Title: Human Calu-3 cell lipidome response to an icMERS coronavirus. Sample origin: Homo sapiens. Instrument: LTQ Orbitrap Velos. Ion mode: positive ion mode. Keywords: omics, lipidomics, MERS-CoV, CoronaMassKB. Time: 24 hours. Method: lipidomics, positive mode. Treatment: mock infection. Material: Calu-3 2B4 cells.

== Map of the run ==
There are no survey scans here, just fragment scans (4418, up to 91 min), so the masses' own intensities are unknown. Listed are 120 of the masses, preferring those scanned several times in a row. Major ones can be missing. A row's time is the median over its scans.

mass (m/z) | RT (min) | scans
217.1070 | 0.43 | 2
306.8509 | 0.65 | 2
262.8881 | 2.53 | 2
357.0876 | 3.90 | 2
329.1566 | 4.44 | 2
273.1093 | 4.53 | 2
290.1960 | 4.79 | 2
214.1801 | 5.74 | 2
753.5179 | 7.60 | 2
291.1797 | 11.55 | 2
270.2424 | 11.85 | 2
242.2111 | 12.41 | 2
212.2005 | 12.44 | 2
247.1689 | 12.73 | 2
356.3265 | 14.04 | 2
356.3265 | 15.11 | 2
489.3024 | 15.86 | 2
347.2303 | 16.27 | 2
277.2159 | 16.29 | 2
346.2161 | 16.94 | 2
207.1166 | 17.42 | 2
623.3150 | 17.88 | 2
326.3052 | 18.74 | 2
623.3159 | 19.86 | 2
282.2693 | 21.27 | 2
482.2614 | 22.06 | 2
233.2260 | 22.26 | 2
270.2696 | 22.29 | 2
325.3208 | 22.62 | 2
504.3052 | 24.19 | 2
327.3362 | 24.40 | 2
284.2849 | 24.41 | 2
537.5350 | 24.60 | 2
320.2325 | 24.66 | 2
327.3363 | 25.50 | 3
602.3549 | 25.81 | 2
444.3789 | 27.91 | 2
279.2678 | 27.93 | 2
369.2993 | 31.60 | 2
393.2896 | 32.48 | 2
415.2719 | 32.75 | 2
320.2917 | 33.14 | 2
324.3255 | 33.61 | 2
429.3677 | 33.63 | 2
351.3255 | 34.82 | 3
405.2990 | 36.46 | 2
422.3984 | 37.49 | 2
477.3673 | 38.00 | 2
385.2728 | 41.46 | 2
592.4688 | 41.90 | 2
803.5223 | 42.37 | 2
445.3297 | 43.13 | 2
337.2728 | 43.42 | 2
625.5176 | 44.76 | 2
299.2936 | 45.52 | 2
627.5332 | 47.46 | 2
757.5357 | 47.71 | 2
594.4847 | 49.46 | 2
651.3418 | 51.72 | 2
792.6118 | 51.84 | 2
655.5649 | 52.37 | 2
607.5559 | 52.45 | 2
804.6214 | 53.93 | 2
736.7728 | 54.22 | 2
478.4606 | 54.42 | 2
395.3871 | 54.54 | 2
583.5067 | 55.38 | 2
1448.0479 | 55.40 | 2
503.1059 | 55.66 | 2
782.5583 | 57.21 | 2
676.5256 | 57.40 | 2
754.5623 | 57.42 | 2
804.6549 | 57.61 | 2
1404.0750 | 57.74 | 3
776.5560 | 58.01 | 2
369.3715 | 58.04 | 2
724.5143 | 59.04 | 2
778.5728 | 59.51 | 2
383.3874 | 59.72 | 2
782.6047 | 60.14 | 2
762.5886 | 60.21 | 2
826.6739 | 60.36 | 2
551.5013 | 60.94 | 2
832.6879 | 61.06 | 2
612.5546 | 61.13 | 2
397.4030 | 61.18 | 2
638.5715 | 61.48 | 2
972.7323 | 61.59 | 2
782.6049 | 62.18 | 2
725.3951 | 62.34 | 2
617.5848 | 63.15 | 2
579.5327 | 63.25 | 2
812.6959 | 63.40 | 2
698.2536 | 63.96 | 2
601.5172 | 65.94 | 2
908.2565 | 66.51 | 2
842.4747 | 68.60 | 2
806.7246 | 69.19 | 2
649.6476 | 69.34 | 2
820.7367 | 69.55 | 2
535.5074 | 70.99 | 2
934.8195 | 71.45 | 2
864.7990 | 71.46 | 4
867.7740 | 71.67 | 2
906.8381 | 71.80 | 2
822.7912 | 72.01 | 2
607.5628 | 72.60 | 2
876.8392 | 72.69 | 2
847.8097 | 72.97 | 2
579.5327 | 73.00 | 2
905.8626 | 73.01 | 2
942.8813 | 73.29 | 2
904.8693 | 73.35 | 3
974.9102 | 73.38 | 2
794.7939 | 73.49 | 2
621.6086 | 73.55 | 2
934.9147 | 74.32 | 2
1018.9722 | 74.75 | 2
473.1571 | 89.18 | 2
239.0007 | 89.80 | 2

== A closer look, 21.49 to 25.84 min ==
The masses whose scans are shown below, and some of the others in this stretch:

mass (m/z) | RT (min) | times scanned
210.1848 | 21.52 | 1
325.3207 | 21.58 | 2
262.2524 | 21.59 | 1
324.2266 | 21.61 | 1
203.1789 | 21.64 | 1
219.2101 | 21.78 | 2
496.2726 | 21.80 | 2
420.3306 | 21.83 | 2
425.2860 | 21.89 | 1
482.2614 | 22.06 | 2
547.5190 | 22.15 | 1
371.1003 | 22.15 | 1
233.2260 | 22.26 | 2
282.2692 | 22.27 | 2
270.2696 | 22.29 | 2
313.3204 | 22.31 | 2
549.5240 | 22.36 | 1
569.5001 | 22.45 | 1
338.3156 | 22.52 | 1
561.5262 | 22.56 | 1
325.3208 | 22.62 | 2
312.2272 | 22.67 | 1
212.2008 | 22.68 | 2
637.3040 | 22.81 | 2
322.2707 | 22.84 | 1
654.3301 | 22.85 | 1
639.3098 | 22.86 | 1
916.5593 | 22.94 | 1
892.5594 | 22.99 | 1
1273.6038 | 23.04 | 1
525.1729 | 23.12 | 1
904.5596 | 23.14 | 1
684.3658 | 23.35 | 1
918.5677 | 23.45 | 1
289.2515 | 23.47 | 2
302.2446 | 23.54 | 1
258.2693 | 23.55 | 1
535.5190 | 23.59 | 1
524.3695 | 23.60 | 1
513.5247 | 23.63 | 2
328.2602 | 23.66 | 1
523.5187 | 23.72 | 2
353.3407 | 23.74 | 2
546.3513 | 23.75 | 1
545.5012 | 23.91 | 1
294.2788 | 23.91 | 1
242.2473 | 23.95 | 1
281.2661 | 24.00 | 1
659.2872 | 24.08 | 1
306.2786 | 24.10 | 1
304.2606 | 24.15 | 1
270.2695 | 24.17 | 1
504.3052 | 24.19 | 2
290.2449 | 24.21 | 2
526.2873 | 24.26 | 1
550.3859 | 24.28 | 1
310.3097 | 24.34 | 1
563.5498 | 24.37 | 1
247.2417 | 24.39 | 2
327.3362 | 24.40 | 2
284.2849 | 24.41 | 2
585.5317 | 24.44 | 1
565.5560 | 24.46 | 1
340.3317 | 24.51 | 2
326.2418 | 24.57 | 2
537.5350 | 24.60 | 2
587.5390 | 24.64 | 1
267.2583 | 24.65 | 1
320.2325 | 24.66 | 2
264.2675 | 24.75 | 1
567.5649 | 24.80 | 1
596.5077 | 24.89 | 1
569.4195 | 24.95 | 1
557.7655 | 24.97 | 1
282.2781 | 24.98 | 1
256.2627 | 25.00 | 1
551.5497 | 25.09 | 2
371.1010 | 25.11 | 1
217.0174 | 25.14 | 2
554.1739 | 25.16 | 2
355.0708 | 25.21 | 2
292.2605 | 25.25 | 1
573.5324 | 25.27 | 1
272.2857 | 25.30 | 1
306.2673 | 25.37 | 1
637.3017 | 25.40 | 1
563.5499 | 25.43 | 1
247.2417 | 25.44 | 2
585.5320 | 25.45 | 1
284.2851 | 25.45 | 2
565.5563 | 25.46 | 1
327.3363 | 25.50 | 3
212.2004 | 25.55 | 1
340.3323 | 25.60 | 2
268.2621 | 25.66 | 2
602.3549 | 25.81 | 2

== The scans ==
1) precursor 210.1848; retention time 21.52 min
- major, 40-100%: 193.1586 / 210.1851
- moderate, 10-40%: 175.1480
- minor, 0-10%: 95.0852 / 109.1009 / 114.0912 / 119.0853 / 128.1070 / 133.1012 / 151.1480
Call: A weak lead: FA 13:2 amide, C13H23NO, [M+H]+.
Fragment ions: m/z 95.0852 C7H11+ loss of C6H13NO; m/z 109.1009 C8H13+ loss of C5H11NO; m/z 114.0912 C6H12NO+ loss of C7H12; m/z 128.1070 C7H14NO+ loss of C6H10; m/z 133.1012 C10H13+; m/z 151.1480 C11H19+ loss of C2H5NO; m/z 175.1480 C13H19+ loss of H2O + NH3; m/z 193.1586 C13H21O+ loss of NH3; m/z 210.1851 precursor

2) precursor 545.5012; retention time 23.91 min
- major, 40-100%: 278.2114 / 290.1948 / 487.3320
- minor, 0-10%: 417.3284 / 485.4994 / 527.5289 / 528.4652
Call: Best ion formula, uncertain: C33H66N2NaO2+. This ion alone may not settle the call.

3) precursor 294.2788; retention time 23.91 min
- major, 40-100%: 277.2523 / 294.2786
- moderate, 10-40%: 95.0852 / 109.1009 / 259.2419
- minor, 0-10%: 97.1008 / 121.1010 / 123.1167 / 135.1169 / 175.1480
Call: Likely the lipid FA 19:2 amide (C19H35NO, [M+H]+).
Fragment ions: m/z 95.0852 C7H11+ loss of C12H25NO; m/z 97.1008 C7H13+ loss of C12H23NO; m/z 109.1009 C8H13+ loss of C11H23NO; m/z 121.1010 C9H13+ loss of C10H23NO; m/z 123.1167 C9H15+ loss of C10H21NO; m/z 135.1169 C10H15+ loss of C9H21NO; m/z 259.2419 C19H31+ loss of H2O + NH3; m/z 277.2523 C19H33O+ loss of NH3; m/z 294.2786 precursor

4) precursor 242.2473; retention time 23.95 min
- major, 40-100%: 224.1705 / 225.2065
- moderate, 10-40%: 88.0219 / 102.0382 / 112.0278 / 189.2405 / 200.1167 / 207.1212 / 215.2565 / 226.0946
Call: Best ion formula, uncertain: C15H32NO+. A better scan would help confirm this. Much of the strong signal is not assigned to this ion.

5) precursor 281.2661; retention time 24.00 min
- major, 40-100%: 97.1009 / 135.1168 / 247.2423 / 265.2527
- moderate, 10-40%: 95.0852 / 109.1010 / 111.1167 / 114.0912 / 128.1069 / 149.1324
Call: Formula: undetermined. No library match.

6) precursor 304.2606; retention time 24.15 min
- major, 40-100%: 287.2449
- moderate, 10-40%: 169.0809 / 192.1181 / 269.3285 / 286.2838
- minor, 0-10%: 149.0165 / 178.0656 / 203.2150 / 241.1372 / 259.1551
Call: Ion formula C18H35NNaO+; adduct and structure open. This ion alone may not settle the call. Much of the strong signal is not assigned to this ion.

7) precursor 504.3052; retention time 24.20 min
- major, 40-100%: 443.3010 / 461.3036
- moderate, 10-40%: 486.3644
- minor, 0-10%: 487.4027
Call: Ion formula C23H48NNaO7P+; adduct and structure open. A better scan would help confirm this.

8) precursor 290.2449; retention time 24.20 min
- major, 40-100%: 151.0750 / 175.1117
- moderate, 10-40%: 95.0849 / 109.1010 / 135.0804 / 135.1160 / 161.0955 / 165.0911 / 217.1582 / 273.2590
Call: Best ion formula, uncertain: C17H33NNaO+. This ion alone may not settle the call. Much of the strong signal is not assigned to this ion.

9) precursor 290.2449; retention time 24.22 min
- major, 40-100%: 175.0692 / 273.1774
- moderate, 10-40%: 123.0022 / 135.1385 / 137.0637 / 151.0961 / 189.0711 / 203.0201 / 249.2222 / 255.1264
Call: Best ion formula, uncertain: C17H33NNaO+. This ion alone may not settle the call. Much of the strong signal is not assigned to this ion.

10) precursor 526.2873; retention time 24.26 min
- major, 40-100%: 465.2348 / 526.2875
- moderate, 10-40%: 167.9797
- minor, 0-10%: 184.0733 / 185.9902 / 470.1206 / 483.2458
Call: Ranked ion formulas (unconfirmed): C27H41N3NaO6+ 0.12. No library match.

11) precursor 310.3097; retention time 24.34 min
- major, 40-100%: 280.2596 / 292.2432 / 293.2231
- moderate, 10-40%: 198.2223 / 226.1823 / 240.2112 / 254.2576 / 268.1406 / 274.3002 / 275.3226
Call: Best ion formula, uncertain: C20H40NO+. Much of the strong signal is not assigned to this ion.

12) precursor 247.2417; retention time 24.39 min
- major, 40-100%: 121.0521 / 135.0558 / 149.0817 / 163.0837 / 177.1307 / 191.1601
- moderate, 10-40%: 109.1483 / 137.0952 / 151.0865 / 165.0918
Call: Ion formula C18H31+; adduct and structure open. A better scan would help confirm this. Much of the strong signal is not assigned to this ion.

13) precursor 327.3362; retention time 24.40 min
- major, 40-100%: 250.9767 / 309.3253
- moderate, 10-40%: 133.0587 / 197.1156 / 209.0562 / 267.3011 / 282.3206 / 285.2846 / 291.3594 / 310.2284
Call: Neutral losses: H2O to 309.3253, HCl to 291.3594. Formula: undetermined. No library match.

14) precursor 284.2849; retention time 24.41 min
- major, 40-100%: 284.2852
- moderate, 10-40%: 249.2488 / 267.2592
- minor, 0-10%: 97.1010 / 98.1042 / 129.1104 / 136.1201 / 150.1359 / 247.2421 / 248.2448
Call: Neutral losses: NH3 to 267.2592, H2O + NH3 to 249.2488. Formula: undetermined. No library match.

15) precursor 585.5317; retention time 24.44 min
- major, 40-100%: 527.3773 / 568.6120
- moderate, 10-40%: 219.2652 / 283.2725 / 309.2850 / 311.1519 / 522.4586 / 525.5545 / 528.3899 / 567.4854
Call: Ion formula C36H70N2NaO2+; adduct and structure open. This ion alone may not settle the call. Much of the strong signal is not assigned to this ion.

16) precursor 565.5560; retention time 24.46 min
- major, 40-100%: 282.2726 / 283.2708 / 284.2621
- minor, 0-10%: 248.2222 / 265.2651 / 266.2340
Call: Best ion formula, uncertain: C36H71N2O2+. What was isolated is the M+2 isotope of that ion.

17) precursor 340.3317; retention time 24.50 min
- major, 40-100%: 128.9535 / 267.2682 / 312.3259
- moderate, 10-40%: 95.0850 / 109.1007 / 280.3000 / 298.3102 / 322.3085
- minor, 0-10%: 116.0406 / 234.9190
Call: By mass alone: 109.1007 C8H13+, 95.0850 C7H11+. Formula: undetermined. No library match.

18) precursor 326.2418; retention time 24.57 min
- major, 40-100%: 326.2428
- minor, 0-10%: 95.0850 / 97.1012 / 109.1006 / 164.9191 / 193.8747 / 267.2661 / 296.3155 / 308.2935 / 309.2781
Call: By mass alone: 109.1006 C8H13+, 97.1012 C7H13+, 95.0850 C7H11+. Formula: undetermined. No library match.

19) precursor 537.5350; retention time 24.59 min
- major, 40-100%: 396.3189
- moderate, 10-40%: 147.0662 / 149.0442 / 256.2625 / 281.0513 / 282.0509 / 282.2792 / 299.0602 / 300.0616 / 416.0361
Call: By mass alone: 147.0662 C7H7N4+. Formula: undetermined. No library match.

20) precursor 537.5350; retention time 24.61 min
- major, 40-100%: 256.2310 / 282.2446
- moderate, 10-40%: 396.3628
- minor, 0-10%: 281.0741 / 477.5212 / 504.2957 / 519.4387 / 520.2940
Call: Best ion formula, uncertain: C34H69N2O2+. A better scan would help confirm this.

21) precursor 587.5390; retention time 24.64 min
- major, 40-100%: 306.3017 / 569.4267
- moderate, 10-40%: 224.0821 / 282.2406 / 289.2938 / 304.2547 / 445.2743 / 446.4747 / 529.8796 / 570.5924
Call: Best ion formula, uncertain: C39H71O3+. This ion alone may not settle the call. Much of the strong signal is not assigned to this ion.

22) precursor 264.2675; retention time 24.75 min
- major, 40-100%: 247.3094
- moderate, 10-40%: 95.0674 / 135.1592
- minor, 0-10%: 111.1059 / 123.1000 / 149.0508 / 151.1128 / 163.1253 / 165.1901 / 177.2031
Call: Best ion formula, uncertain: C18H34N+. This ion alone may not settle the call. Much of the strong signal is not assigned to this ion.

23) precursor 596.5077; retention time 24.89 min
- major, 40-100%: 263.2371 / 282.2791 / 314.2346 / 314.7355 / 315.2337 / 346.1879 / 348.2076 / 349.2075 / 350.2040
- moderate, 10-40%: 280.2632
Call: Formula: undetermined. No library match.

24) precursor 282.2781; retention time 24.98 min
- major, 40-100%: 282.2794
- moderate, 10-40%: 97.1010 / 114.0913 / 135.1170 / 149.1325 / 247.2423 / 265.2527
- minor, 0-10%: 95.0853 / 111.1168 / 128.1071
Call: A weak lead: FA 18:1 amide, C18H35NO, [M+H]+.
Fragment ions: m/z 95.0853 C7H11+ loss of C11H25NO; m/z 97.1010 C7H13+ loss of C11H23NO; m/z 111.1168 C8H15+ loss of C10H21NO; m/z 114.0913 C6H12NO+ loss of C12H24; m/z 128.1071 C7H14NO+ loss of C11H22; m/z 135.1170 C10H15+; m/z 149.1325 C11H17+; m/z 247.2423 C18H31+ loss of H2O + NH3; m/z 265.2527 C18H33O+ loss of NH3; m/z 282.2794 precursor

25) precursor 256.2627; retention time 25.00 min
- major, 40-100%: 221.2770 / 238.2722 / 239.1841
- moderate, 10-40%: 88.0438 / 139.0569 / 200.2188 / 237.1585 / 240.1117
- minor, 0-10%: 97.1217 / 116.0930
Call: Best ion formula, uncertain: C16H34NO+. A better scan would help confirm this. Much of the strong signal is not assigned to this ion.

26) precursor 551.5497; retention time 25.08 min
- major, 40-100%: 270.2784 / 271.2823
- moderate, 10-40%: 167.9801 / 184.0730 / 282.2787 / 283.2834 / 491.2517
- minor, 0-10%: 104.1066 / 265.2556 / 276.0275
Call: Best ion formula, uncertain: C35H71N2O2+. Much of the strong signal is not assigned to this ion.

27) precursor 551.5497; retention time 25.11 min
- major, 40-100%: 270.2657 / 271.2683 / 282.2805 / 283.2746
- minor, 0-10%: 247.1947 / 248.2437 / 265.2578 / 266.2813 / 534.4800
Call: Ion formula C35H71N2O2+; adduct and structure open. A better scan would help confirm this.

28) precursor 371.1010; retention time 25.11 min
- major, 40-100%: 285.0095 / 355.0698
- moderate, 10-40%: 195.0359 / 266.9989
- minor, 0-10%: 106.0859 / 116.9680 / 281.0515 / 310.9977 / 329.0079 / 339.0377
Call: Likely siloxane background ion.

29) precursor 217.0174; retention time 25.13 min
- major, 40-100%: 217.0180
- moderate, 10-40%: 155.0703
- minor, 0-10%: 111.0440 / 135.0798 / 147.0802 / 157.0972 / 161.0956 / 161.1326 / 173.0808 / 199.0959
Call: By mass alone: 111.0440 C6H7O2+. Formula: undetermined. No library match.

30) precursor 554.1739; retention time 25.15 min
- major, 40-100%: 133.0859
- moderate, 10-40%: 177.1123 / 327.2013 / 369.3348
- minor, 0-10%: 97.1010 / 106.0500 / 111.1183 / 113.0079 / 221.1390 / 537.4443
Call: By mass alone: 133.0859 C6H13O3+, 106.0500 C3H8NO3+, 97.1010 C7H13+. Commonly read as 133.0859 (polyethylene glycol unit), though other structures fit. Formula: undetermined. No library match.

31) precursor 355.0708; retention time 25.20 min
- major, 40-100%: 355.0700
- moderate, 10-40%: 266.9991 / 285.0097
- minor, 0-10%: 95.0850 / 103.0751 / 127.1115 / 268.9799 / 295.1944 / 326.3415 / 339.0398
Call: Likely siloxane background ion.

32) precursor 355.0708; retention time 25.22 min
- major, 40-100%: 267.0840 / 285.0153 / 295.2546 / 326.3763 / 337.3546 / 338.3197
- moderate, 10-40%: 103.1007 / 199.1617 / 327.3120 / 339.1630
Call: Likely siloxane background ion. A better scan would help confirm this.

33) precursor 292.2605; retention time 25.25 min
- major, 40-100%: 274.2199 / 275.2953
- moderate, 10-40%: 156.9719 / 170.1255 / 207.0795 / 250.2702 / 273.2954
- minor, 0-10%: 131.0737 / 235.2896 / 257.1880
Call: Best ion formula, uncertain: C17H35NNaO+. This ion alone may not settle the call. Much of the strong signal is not assigned to this ion.

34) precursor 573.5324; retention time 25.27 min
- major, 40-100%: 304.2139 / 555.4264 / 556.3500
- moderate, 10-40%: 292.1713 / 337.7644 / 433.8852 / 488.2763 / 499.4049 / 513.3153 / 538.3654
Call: Ion formula C35H70N2NaO2+; adduct and structure open. This ion alone may not settle the call. Much of the strong signal is not assigned to this ion.

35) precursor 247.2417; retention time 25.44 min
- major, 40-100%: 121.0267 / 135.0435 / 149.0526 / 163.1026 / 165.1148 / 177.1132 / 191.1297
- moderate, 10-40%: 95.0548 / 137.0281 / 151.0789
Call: Ion formula C18H31+; adduct and structure open. A better scan would help confirm this. Much of the strong signal is not assigned to this ion.

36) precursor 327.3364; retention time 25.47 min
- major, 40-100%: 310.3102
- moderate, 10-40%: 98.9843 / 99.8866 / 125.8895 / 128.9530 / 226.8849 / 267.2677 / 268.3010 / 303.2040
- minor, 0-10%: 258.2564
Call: Likely formula C20H42N2O ([M+H]+, ion C20H43N2O+).
Fragment ions: m/z 267.2677 C18H35O+ loss of C2H8N2; m/z 310.3102 C20H40NO+ loss of NH3
Candidates for C20H42N2O [M+H]+, with the chance of each: N-(2-aminoethyl)octadecanamide, CCCCCCCCCCCCCCCCCC(=O)NCCN, p=16%; CCCCCCCCCCCCCNCCCCCNC(C)=O, p=4%; not listed, p=80%

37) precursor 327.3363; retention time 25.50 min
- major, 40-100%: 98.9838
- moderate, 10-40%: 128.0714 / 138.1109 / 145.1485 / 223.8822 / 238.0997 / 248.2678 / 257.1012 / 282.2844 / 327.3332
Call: Ion formula C20H43N2O+; adduct and structure open. A better scan would help confirm this.

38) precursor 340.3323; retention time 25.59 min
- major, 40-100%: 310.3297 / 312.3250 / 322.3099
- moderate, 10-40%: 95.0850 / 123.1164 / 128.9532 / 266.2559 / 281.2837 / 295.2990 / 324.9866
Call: By mass alone: 123.1164 C9H15+, 95.0850 C7H11+. Formula: undetermined. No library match.

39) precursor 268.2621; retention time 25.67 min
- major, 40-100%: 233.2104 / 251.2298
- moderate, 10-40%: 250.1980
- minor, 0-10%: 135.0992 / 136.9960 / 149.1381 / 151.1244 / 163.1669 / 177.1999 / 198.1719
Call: Best ion formula, uncertain: C17H34NO+. A better scan would help confirm this. Much of the strong signal is not assigned to this ion.

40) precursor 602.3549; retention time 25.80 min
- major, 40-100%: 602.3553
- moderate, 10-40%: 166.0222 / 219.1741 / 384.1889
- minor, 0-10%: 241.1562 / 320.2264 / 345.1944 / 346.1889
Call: [M+Na]+ of C34H49N3O5, probably Cn1c(=O)n(Cc2cc(C(C)(C)C)c(O)c(C(C)(C)C)c2)c(=O)n(Cc2cc(C(C)(C)C)c(O)c(C(C)(C)C)c2)c1=O.
Fragment ions: m/z 166.0222 C4H5N3NaO3+; m/z 219.1741 C15H23O+ from *Cc1cc(C(C)(C)C)c(O)c(C(C)(C)C)c1; m/z 241.1562 C15H22NaO+; m/z 346.1889 C20H25N3NaO+; m/z 384.1889 C19H27N3NaO4+; m/z 602.3553 precursor
Candidates for C34H49N3O5 [M+Na]+, with the chance of each: Cn1c(=O)n(Cc2cc(C(C)(C)C)c(O)c(C(C)(C)C)c2)c(=O)n(Cc2cc(C(C)(C)C)c(O)c(C(C)(C)C)c2)c1=O, p=77%; not listed, p=23%

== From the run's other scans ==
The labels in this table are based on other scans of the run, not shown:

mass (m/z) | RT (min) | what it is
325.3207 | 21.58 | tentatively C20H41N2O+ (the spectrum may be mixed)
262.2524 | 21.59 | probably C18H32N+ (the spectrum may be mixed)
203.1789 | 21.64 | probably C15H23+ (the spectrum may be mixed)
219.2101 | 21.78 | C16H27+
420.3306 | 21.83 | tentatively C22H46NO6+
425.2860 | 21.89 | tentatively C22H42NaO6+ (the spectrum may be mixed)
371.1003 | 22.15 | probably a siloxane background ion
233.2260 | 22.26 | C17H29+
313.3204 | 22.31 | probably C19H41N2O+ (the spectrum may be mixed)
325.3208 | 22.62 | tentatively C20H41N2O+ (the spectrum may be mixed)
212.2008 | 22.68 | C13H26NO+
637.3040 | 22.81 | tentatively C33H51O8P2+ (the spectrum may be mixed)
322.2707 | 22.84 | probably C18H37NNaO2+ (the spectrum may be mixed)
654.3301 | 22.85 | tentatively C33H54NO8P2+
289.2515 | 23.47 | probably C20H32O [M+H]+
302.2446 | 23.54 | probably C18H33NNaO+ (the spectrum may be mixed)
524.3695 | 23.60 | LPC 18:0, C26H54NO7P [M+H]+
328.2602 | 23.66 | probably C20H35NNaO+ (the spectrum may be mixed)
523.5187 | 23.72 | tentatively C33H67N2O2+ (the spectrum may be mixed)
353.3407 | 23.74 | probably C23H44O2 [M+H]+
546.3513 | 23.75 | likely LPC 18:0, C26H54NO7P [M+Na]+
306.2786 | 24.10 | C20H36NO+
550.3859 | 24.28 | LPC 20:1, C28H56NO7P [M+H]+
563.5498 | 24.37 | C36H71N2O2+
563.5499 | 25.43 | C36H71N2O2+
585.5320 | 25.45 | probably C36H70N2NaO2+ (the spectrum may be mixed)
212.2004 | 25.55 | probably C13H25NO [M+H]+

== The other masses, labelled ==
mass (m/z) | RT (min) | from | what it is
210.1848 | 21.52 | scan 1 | tentatively FA 13:2 amide, C13H23NO [M+H]+
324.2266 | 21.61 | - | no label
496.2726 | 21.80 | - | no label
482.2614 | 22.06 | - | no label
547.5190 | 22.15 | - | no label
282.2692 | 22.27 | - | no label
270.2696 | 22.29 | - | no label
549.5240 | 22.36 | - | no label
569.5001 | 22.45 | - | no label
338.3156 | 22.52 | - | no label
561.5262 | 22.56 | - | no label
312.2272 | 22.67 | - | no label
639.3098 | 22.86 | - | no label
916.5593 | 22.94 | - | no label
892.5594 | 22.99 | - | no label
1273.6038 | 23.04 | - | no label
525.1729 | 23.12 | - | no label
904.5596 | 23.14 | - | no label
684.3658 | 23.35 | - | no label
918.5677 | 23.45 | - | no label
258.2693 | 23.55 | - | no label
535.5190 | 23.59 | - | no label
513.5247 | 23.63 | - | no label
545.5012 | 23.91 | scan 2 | tentatively C33H66N2NaO2+
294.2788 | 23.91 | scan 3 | likely FA 19:2 amide, C19H35NO [M+H]+
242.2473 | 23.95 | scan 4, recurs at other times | tentatively C15H32NO+ (the spectrum may be mixed) (perhaps background, or a peak's tail)
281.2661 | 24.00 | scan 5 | no label
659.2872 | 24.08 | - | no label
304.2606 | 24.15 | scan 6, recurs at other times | probably C18H35NNaO+ (the spectrum may be mixed) (perhaps background, or a peak's tail)
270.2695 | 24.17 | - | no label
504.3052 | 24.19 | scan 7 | probably C23H48NNaO7P+
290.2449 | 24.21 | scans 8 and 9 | tentatively C17H33NNaO+ (the spectrum may be mixed)
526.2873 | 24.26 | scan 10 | no label
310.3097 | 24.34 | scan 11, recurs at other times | tentatively C20H40NO+ (the spectrum may be mixed) (perhaps background, or a peak's tail)
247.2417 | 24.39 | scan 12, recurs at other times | probably C18H31+ (the spectrum may be mixed) (perhaps background, or a peak's tail)
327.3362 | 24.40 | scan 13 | no label
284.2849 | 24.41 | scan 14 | no label
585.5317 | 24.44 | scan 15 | probably C36H70N2NaO2+ (the spectrum may be mixed)
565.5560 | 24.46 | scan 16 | perhaps an isotope peak of C36H71N2O2+
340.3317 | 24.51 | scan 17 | no label
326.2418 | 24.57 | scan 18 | no label
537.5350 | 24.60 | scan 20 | tentatively C34H69N2O2+
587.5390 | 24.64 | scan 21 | tentatively C39H71O3+ (the spectrum may be mixed)
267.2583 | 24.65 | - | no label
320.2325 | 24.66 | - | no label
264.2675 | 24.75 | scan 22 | tentatively C18H34N+ (the spectrum may be mixed)
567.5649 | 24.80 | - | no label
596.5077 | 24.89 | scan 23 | no label
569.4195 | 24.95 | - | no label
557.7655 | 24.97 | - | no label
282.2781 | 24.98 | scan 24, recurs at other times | tentatively FA 18:1 amide, C18H35NO [M+H]+, usually a lab contaminant (perhaps background, or a peak's tail)
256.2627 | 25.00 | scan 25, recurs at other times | tentatively C16H34NO+ (the spectrum may be mixed) (perhaps background, or a peak's tail)
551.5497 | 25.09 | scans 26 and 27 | tentatively C35H71N2O2+ (the spectrum may be mixed)
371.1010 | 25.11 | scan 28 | probably a siloxane background ion
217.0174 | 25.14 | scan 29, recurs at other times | no label (perhaps background, or a peak's tail)
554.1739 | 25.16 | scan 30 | no label
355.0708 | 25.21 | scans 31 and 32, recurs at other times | probably a siloxane background ion (perhaps background, or a peak's tail)
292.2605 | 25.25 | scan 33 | tentatively C17H35NNaO+ (the spectrum may be mixed)
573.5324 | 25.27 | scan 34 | probably C35H70N2NaO2+ (the spectrum may be mixed)
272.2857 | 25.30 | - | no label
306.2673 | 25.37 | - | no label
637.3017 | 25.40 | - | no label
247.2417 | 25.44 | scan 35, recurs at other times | probably C18H31+ (the spectrum may be mixed) (perhaps background, or a peak's tail)
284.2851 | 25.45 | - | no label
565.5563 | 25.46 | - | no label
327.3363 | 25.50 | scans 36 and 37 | probably C20H42N2O [M+H]+
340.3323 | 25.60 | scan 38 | no label
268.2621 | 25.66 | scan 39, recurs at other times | tentatively C17H34NO+ (the spectrum may be mixed) (perhaps background, or a peak's tail)
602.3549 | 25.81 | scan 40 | likely Cn1c(=O)n(Cc2cc(C(C)(C)C)c(O)c(C(C)(C)C)c2)c(=O)n(Cc2cc(C(C)(C)C)c(O)c(C(C)(C)C)c2)c1=O, C34H49N3O5 [M+Na]+, usually a lab contaminant